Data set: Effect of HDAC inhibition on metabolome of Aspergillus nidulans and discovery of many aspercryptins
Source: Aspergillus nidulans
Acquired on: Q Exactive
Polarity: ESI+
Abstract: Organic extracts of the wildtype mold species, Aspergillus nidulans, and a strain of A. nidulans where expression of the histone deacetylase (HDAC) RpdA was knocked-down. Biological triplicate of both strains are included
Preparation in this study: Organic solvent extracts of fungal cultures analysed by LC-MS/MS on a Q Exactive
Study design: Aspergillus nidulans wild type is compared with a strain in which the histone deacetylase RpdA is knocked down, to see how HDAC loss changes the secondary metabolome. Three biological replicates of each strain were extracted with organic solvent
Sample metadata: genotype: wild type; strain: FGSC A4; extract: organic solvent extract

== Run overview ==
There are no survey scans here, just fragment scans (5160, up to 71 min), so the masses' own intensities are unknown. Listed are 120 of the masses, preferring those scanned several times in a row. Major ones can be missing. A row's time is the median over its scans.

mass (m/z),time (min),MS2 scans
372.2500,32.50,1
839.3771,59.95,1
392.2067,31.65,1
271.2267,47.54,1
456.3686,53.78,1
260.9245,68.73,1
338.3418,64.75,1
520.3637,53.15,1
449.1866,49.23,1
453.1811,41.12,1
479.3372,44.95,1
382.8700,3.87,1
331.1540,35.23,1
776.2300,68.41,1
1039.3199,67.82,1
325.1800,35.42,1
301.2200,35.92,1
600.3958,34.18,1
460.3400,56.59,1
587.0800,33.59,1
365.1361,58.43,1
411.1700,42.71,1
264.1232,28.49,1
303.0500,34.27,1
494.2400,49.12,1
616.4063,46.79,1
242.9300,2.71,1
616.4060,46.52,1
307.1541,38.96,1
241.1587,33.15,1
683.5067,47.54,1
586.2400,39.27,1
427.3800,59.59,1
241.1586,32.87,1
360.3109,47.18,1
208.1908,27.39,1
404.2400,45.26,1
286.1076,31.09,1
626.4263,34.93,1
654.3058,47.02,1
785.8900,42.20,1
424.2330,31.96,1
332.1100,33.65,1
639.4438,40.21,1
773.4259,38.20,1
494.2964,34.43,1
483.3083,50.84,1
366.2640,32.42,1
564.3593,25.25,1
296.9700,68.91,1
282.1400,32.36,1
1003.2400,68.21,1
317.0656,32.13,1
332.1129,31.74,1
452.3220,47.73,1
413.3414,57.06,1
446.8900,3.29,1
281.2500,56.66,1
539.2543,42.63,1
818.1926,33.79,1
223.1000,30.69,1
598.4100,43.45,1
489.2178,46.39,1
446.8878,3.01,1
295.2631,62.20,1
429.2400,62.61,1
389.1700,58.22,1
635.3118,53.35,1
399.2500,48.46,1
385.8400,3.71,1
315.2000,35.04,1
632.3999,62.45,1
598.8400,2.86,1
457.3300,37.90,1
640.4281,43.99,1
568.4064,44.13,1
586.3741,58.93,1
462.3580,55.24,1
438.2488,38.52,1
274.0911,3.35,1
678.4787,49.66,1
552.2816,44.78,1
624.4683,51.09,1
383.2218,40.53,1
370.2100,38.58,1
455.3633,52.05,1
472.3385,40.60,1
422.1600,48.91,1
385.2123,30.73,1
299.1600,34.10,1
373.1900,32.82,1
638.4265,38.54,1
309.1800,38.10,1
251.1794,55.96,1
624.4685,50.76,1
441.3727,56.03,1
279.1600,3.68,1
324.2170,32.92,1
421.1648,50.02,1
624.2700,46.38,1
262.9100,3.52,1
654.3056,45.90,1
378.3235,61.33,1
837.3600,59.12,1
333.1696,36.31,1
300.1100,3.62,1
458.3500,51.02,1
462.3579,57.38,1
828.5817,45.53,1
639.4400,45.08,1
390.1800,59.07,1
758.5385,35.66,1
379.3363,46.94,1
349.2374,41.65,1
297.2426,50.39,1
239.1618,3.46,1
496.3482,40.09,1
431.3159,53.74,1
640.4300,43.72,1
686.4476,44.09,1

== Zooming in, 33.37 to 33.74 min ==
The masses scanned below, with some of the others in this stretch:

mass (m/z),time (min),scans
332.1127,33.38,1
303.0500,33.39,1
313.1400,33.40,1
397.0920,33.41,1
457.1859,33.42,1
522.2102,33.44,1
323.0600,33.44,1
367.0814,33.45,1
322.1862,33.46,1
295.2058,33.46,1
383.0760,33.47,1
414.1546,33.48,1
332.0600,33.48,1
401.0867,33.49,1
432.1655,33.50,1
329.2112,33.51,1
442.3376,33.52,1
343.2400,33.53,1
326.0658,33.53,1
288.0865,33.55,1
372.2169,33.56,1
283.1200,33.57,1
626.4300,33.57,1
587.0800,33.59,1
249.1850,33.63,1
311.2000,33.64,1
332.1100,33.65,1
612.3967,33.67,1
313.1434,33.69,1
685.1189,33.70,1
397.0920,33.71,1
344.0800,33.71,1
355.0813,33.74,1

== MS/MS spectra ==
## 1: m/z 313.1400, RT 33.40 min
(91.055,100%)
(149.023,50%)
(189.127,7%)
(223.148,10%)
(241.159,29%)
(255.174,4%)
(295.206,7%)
Low-mass fragments fit 91.055 C7H7+. Commonly read as 91.055 (benzyl or tropylium), though other structures fit. Candidate ion formulas, none certain: C14H21N2O6+, score 0.27.

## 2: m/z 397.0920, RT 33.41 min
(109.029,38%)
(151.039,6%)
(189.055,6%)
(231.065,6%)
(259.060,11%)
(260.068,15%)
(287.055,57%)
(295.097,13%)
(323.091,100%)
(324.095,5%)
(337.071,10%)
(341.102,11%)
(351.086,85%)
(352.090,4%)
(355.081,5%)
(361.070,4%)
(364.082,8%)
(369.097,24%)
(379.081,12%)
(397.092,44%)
Ion C21H17O8+, likely [M+H]+ of C21H16O8; structure open.
Structure candidates for C21H16O8 [M+H]+, most likely first: CC1=CC(=O)C2(O)C(=O)C3=C(O)C(=O)C4=C(Oc5cc(C)cc(O)c5O4)C3(C)C12, p=0.26; CC1=CC(=O)C2(O)C(=O)C3=C(O)C(=O)C4=C(Oc5c(O)cc(C)cc5O4)C3(C)C12, p=0.17; something else, p=0.57
Peaks: 109.029 C6H5O2+; 151.039 C8H7O3+; 189.055 C11H9O3+; 231.065 C13H11O4+; 259.060 C14H11O5+; 260.068 C14H12O5+•; 287.055 C15H11O6+; 295.097 C18H15O4+; 323.091 C19H15O5+ loss of C2H2O3; 337.071 C19H13O6+ loss of C2H4O2; 341.102 C19H17O6+ loss of C2O2; 351.086 C20H15O6+ loss of CH2O2; 355.081 C19H15O7+ loss of C2H2O; 369.097 C20H17O7+ loss of CO; 379.081 C21H15O7+ loss of H2O; 397.092 precursor

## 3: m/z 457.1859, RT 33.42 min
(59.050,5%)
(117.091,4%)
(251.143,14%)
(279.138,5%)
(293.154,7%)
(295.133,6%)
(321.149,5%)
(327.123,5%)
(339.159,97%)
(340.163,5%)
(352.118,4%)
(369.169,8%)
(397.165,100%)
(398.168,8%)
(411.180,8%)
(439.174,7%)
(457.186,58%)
The ion is C25H29O8+.
Peaks: 59.050 C3H7O+; 117.091 C6H13O2+; 251.143 C18H19O+; 279.138 C19H19O2+; 293.154 C20H21O2+; 295.133 C19H19O3+; 321.149 C21H21O3+; 327.123 C19H19O5+; 339.159 C21H23O4+; 369.169 C22H25O5+ loss of C3H4O3; 397.165 C23H25O6+ loss of C2H4O2; 457.186 precursor

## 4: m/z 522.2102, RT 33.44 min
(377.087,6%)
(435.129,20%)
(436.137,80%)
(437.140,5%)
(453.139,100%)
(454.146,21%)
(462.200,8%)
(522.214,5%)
Ion formula probably C27H33NNaO8+.
Peaks: 435.129 C22H22NNaO7+•; 436.137 C22H23NNaO7+ loss of C5H10O; 453.139 C22H24NNaO8+•; 522.214 precursor

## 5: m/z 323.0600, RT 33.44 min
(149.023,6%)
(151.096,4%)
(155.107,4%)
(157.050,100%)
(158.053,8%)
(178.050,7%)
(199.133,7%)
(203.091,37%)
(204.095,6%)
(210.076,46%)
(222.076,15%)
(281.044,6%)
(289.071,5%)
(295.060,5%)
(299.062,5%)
Candidate ion formulas, none certain: C10H12N4NaO7+, score 0.50. The first would be C10H12N4O7 as [M+Na]+. Assuming C10H12N4NaO7+: assigned product ions: 178.050 C9H8NO3+, 149.023 C8H5O3+.

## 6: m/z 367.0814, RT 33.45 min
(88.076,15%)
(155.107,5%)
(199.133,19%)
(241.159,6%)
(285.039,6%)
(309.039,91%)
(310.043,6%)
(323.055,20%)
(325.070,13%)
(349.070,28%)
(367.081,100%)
Ion C20H15O7+, likely [M+H]+ of C20H14O7; structure open.
Structure candidates for C20H14O7 [M+H]+, most likely first: CC12CC=CC(O1)c1c(cc3c(c1O)C(=O)c1c(O)cc(O)cc1C3=O)O2, p=0.20; something else, p=0.80
Peaks: 285.039 C15H9O6+ loss of C5H6O; 309.039 C17H9O6+ loss of C3H6O; 323.055 C18H11O6+ loss of C2H4O; 325.070 C18H13O6+ loss of C2H2O; 349.070 C20H13O6+ loss of H2O; 367.081 precursor

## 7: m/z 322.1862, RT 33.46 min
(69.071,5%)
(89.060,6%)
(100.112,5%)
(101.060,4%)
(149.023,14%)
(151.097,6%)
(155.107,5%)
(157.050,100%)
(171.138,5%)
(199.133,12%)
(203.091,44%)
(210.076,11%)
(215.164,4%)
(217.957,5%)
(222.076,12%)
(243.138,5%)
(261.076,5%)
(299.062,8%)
Ion C14H28NO7+, likely [M+NH4]+ of C14H24O7; structure open.
Peaks: 69.071 C5H9+; 89.060 C4H9O2+; 101.060 C5H9O2+; 149.023 C8H5O3+; 151.097 C6H15O4+; 155.107 C9H15O2+; 157.050 C7H9O4+; 171.138 C10H19O2+; 199.133 C11H19O3+; 203.091 C9H15O5+; 215.164 C12H23O3+

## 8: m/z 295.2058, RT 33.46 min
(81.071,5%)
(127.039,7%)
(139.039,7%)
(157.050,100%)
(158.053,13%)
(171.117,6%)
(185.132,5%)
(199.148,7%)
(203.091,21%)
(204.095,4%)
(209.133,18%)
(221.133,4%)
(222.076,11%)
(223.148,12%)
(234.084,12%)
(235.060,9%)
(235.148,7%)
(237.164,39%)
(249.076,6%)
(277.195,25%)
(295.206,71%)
Ion formula probably C21H27O+. Another ion of the same compound would help confirm this.

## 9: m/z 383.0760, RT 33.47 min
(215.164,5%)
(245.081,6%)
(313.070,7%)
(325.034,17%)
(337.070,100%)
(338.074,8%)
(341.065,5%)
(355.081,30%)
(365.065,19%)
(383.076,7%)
The ion is C20H15O8+.
Peaks: 313.070 C17H13O6+ loss of C3H2O2; 325.034 C17H9O7+ loss of C3H6O; 337.070 C19H13O6+ loss of CH2O2; 341.065 C18H13O7+ loss of C2H2O; 355.081 C19H15O7+ loss of CO; 365.065 C20H13O7+ loss of H2O; 383.076 precursor

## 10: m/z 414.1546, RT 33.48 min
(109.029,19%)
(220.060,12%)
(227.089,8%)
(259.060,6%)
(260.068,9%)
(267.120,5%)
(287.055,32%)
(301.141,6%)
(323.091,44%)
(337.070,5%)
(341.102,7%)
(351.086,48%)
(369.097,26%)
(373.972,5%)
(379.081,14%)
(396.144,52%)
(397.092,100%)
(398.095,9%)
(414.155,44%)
Ion C22H24NO7+, likely [M+H]+ of C22H23NO7; structure open.
Peaks: 109.029 C6H5O2+; 220.060 C11H10NO4+; 259.060 C14H11O5+; 287.055 C15H11O6+; 323.091 C19H15O5+ loss of C3H9NO2; 341.102 C19H17O6+ loss of C3H7NO; 351.086 C20H15O6+; 369.097 C20H17O7+ loss of C2H7N; 396.144 C22H22NO6+ loss of H2O; 414.155 precursor

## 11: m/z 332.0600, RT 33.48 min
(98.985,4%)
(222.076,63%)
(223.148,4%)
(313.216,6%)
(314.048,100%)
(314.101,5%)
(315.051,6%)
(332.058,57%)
Candidate ion formulas, none certain: C16H14NO5S+, score 0.08.

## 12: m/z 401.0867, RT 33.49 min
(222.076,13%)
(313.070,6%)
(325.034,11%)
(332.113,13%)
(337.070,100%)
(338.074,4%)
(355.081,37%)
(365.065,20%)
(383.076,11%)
Ion C20H17O9+, likely [M+H]+ of C20H16O9; structure open. Likely class: Anthracenes.
Structure candidates for C20H16O9 [M+H]+, most likely first: Paeciloquinone B, CC(=O)CCC(C(=O)O)c1c(O)cc2c(c1O)C(=O)c1c(O)cc(O)cc1C2=O, p=0.40; something else, p=0.60
Peaks: 313.070 C17H13O6+ loss of C3H4O3; 325.034 C17H9O7+ loss of C3H8O2; 337.070 C19H13O6+ loss of CH2O2 + H2O; 355.081 C19H15O7+ loss of CH2O2; 365.065 C20H13O7+ loss of 2 H2O; 383.076 C20H15O8+ loss of H2O

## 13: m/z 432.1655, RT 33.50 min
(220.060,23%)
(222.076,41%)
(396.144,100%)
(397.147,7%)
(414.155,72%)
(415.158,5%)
Ion C22H26NO8+, likely [M+H]+ of C22H25NO8; structure open.
Peaks: 220.060 C11H10NO4+; 222.076 C11H12NO4+; 396.144 C22H22NO6+ loss of 2 H2O; 414.155 C22H24NO7+ loss of H2O

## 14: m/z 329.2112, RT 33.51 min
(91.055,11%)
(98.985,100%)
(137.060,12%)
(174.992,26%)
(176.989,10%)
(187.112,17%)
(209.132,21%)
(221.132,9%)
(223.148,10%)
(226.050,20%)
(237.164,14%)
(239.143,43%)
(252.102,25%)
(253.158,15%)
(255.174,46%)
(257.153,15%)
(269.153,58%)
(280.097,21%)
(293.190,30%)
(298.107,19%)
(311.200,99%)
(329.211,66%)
The ion is C21H29O3+.
Peaks: 91.055 C7H7+; 137.060 C8H9O2+; 187.112 C13H15O+; 209.132 C16H17+; 223.148 C17H19+; 237.164 C18H21+ loss of C3H8O3; 239.143 C17H19O+ loss of C4H10O2; 253.158 C18H21O+ loss of C3H8O2; 255.174 C18H23O+ loss of C3H6O2; 257.153 C17H21O2+ loss of C4H8O; 269.153 C18H21O2+ loss of C3H8O; 293.190 C21H25O+ loss of 2 H2O; 311.200 C21H27O2+ loss of H2O; 329.211 precursor

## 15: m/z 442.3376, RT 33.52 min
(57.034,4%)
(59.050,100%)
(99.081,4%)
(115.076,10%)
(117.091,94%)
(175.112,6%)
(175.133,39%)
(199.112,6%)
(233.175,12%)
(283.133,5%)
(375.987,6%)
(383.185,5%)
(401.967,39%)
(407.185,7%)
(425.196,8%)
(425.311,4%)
[M+NH4]+ of C21H44O8, probably PPG (7), CC(O)COC(C)COC(C)COC(C)COC(C)COC(C)COC(C)CO. Likely class: Organooxygen compounds.
Structure candidates for C21H44O8 [M+NH4]+, most likely first: PPG (7), CC(O)COC(C)COC(C)COC(C)COC(C)COC(C)COC(C)CO, p=0.82; CC(O)COCC(C)OCC(C)OCC(C)OCC(C)OCC(C)OCC(C)O, p=0.03; something else, p=0.15
Peaks: 57.034 C3H5O+; 59.050 C3H7O+; 99.081 C6H11O+; 115.076 C6H11O2+; 117.091 C6H13O2+; 175.112 C12H15O+; 175.133 C9H19O3+; 199.112 C14H15O+; 233.175 C12H25O4+; 425.311 C21H45O8+ loss of NH3

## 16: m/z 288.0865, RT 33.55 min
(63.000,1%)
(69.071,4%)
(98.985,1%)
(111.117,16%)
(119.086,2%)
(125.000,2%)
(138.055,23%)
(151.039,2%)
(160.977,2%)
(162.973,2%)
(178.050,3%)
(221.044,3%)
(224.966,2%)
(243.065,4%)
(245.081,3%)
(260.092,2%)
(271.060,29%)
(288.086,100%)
Ion formula probably C15H14NO5+.
Peaks: 69.071 C5H9+; 119.086 C9H11+; 138.055 C7H8NO2+; 151.039 C8H7O3+; 178.050 C9H8NO3+; 221.044 C11H9O5+ loss of C4H5N; 243.065 C14H11O4+ loss of CH3NO; 245.081 C14H13O4+ loss of HNCO; 260.092 C14H14NO4+ loss of CO; 271.060 C15H11O5+ loss of NH3; 288.086 precursor

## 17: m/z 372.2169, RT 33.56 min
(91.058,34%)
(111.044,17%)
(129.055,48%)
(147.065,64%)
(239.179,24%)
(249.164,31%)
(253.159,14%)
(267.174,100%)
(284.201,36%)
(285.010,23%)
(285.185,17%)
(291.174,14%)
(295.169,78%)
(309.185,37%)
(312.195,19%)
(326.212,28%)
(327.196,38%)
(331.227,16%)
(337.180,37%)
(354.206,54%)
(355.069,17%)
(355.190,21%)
The ion is C22H30NO4+.
Peaks: 111.044 C6H7O2+; 129.055 C6H9O3+; 147.065 C6H11O4+; 239.179 C18H23+; 249.164 C19H21+; 253.159 C18H21O+; 267.174 C19H23O+; 284.201 C19H26NO+ loss of C3H4O3; 285.185 C19H25O2+ loss of C3H5NO2; 291.174 C21H23O+; 295.169 C20H23O2+ loss of C2H7NO2; 309.185 C21H25O2+ loss of CH5NO2; 326.212 C21H28NO2+ loss of CH2O2; 327.196 C21H27O3+ loss of CH3NO; 337.180 C22H25O3+ loss of H2O + NH3; 354.206 C22H28NO3+ loss of H2O; 355.190 C22H27O4+ loss of NH3

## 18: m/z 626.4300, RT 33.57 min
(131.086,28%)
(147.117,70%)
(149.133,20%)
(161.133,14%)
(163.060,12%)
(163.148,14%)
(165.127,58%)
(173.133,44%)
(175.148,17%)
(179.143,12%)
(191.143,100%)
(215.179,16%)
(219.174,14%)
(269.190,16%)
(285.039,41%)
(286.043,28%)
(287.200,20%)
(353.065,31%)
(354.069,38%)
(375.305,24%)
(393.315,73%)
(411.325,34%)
Ion C34H60NO9+, likely [M+NH4]+ of C34H56O9; structure open.
Peaks: 131.086 C10H11+; 147.117 C11H15+; 149.133 C11H17+; 161.133 C12H17+; 163.060 C6H11O5+; 163.148 C12H19+; 165.127 C11H17O+; 173.133 C13H17+; 175.148 C13H19+; 179.143 C12H19O+; 191.143 C13H19O+; 215.179 C16H23+; 219.174 C15H23O+; 269.190 C19H25O+; 287.200 C19H27O2+

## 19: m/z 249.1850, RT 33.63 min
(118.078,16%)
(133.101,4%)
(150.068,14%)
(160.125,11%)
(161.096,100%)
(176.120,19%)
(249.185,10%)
The ion is C16H25O2+.
Peaks: 118.078 C9H10+•; 133.101 C10H13+; 150.068 C9H10O2+•; 160.125 C12H16+•; 161.096 C11H13O+ loss of C5H12O; 176.120 C12H16O+•; 249.185 precursor

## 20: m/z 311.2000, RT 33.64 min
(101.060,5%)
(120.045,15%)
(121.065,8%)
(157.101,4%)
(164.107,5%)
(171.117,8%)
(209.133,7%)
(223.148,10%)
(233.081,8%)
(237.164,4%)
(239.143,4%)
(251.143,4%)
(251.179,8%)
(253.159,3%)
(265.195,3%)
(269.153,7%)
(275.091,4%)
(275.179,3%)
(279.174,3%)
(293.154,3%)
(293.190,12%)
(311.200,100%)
Neutral losses: H2O to 293.190, CH4O to 279.174, C3H6 to 269.153, C2H4O2 to 251.179. Low-mass fragments fit 171.117 C13H15+, 157.101 C12H13+, 121.065 C8H9O+, 101.060 C5H9O2+.

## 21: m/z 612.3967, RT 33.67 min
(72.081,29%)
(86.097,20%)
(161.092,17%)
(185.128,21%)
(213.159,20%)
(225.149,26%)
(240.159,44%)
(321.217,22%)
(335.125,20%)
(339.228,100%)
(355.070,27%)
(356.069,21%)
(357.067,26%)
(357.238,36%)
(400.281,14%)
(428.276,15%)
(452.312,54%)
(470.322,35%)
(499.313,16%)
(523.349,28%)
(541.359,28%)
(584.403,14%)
Ion C30H54N5O8+, likely [M+H]+ of C30H53N5O8; structure open. Likely class: Peptidomimetics.
Peaks: 72.081 C4H10N+; 86.097 C5H12N+; 161.092 C6H13N2O3+; 185.128 C9H17N2O2+; 225.149 C13H21O3+; 240.159 C13H22NO3+; 321.217 C18H29N2O3+; 335.125 C16H19N2O6+; 400.281 C20H38N3O5+; 428.276 C21H38N3O6+; 452.312 C24H42N3O5+; 470.322 C24H44N3O6+; 499.313 C24H43N4O7+; 523.349 C27H47N4O6+ loss of C3H7NO2; 541.359 C27H49N4O7+ loss of C3H5NO; 584.403 C29H54N5O7+ loss of CO

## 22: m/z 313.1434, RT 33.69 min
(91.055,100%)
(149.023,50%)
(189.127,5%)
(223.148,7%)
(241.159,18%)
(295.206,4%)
The ion is C19H21O4+. Likely class: Benzene and substituted derivatives.
Peaks: 91.055 C7H7+; 149.023 C8H5O3+; 189.127 C13H17O+; 223.148 C17H19+ loss of C2H2O4; 241.159 C17H21O+ loss of C2O3

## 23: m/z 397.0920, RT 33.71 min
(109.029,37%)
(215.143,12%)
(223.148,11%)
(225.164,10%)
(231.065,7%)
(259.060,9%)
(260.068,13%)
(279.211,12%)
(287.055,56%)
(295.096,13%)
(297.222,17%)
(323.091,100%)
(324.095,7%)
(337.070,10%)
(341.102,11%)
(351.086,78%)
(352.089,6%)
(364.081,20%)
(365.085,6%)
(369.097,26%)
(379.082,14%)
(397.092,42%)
The ion is C21H17O8+.
Peaks: 109.029 C6H5O2+; 231.065 C13H11O4+; 259.060 C14H11O5+; 260.068 C14H12O5+•; 287.055 C15H11O6+; 295.096 C18H15O4+; 323.091 C19H15O5+ loss of C2H2O3; 337.070 C19H13O6+ loss of C2H4O2; 341.102 C19H17O6+ loss of C2O2; 351.086 C20H15O6+ loss of CH2O2; 369.097 C20H17O7+ loss of CO; 379.082 C21H15O7+ loss of H2O; 397.092 precursor

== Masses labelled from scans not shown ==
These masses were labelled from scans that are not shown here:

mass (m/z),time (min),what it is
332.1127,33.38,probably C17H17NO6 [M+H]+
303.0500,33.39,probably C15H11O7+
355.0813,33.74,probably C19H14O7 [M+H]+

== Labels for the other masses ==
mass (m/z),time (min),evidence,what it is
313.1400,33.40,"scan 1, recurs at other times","unlabelled (perhaps background, or a peak's tail)"
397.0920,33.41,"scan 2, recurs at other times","probably C21H16O8 [M+H]+ (perhaps background, or a peak's tail)"
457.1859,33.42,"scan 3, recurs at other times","C25H29O8+ (perhaps background, or a peak's tail)"
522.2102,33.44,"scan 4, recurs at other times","tentatively C27H33NNaO8+ (perhaps background, or a peak's tail)"
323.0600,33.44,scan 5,unlabelled
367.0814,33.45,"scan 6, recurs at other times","probably C20H14O7 [M+H]+ (perhaps background, or a peak's tail)"
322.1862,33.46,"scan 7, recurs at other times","probably C14H24O7 [M+NH4]+ (perhaps background, or a peak's tail)"
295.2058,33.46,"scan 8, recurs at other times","tentatively C21H27O+ (perhaps background, or a peak's tail)"
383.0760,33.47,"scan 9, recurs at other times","C20H15O8+ (perhaps background, or a peak's tail)"
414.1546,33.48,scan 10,probably C22H23NO7 [M+H]+
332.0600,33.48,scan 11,unlabelled
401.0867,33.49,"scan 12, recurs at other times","probably C20H16O9 [M+H]+ (perhaps background, or a peak's tail)"
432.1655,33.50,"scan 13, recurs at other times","probably C22H25NO8 [M+H]+ (perhaps background, or a peak's tail)"
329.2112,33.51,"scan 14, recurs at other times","C21H29O3+ (perhaps background, or a peak's tail)"
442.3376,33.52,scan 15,"likely PPG (7), C21H44O8 [M+NH4]+, usually a lab contaminant"
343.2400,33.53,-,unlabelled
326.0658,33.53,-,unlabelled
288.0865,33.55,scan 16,tentatively C15H14NO5+
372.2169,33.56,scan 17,C22H30NO4+
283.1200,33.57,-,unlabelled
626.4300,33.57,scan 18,probably C34H56O9 [M+NH4]+
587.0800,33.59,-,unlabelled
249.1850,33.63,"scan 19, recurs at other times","C16H25O2+ (perhaps background, or a peak's tail)"
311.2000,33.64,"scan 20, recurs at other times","unlabelled (perhaps background, or a peak's tail)"
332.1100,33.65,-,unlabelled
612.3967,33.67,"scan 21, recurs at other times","probably C30H53N5O8 [M+H]+ (perhaps background, or a peak's tail)"
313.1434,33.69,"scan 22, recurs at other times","C19H21O4+ (perhaps background, or a peak's tail)"
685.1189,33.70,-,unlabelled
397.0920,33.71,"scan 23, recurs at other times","C21H17O8+ (perhaps background, or a peak's tail)"
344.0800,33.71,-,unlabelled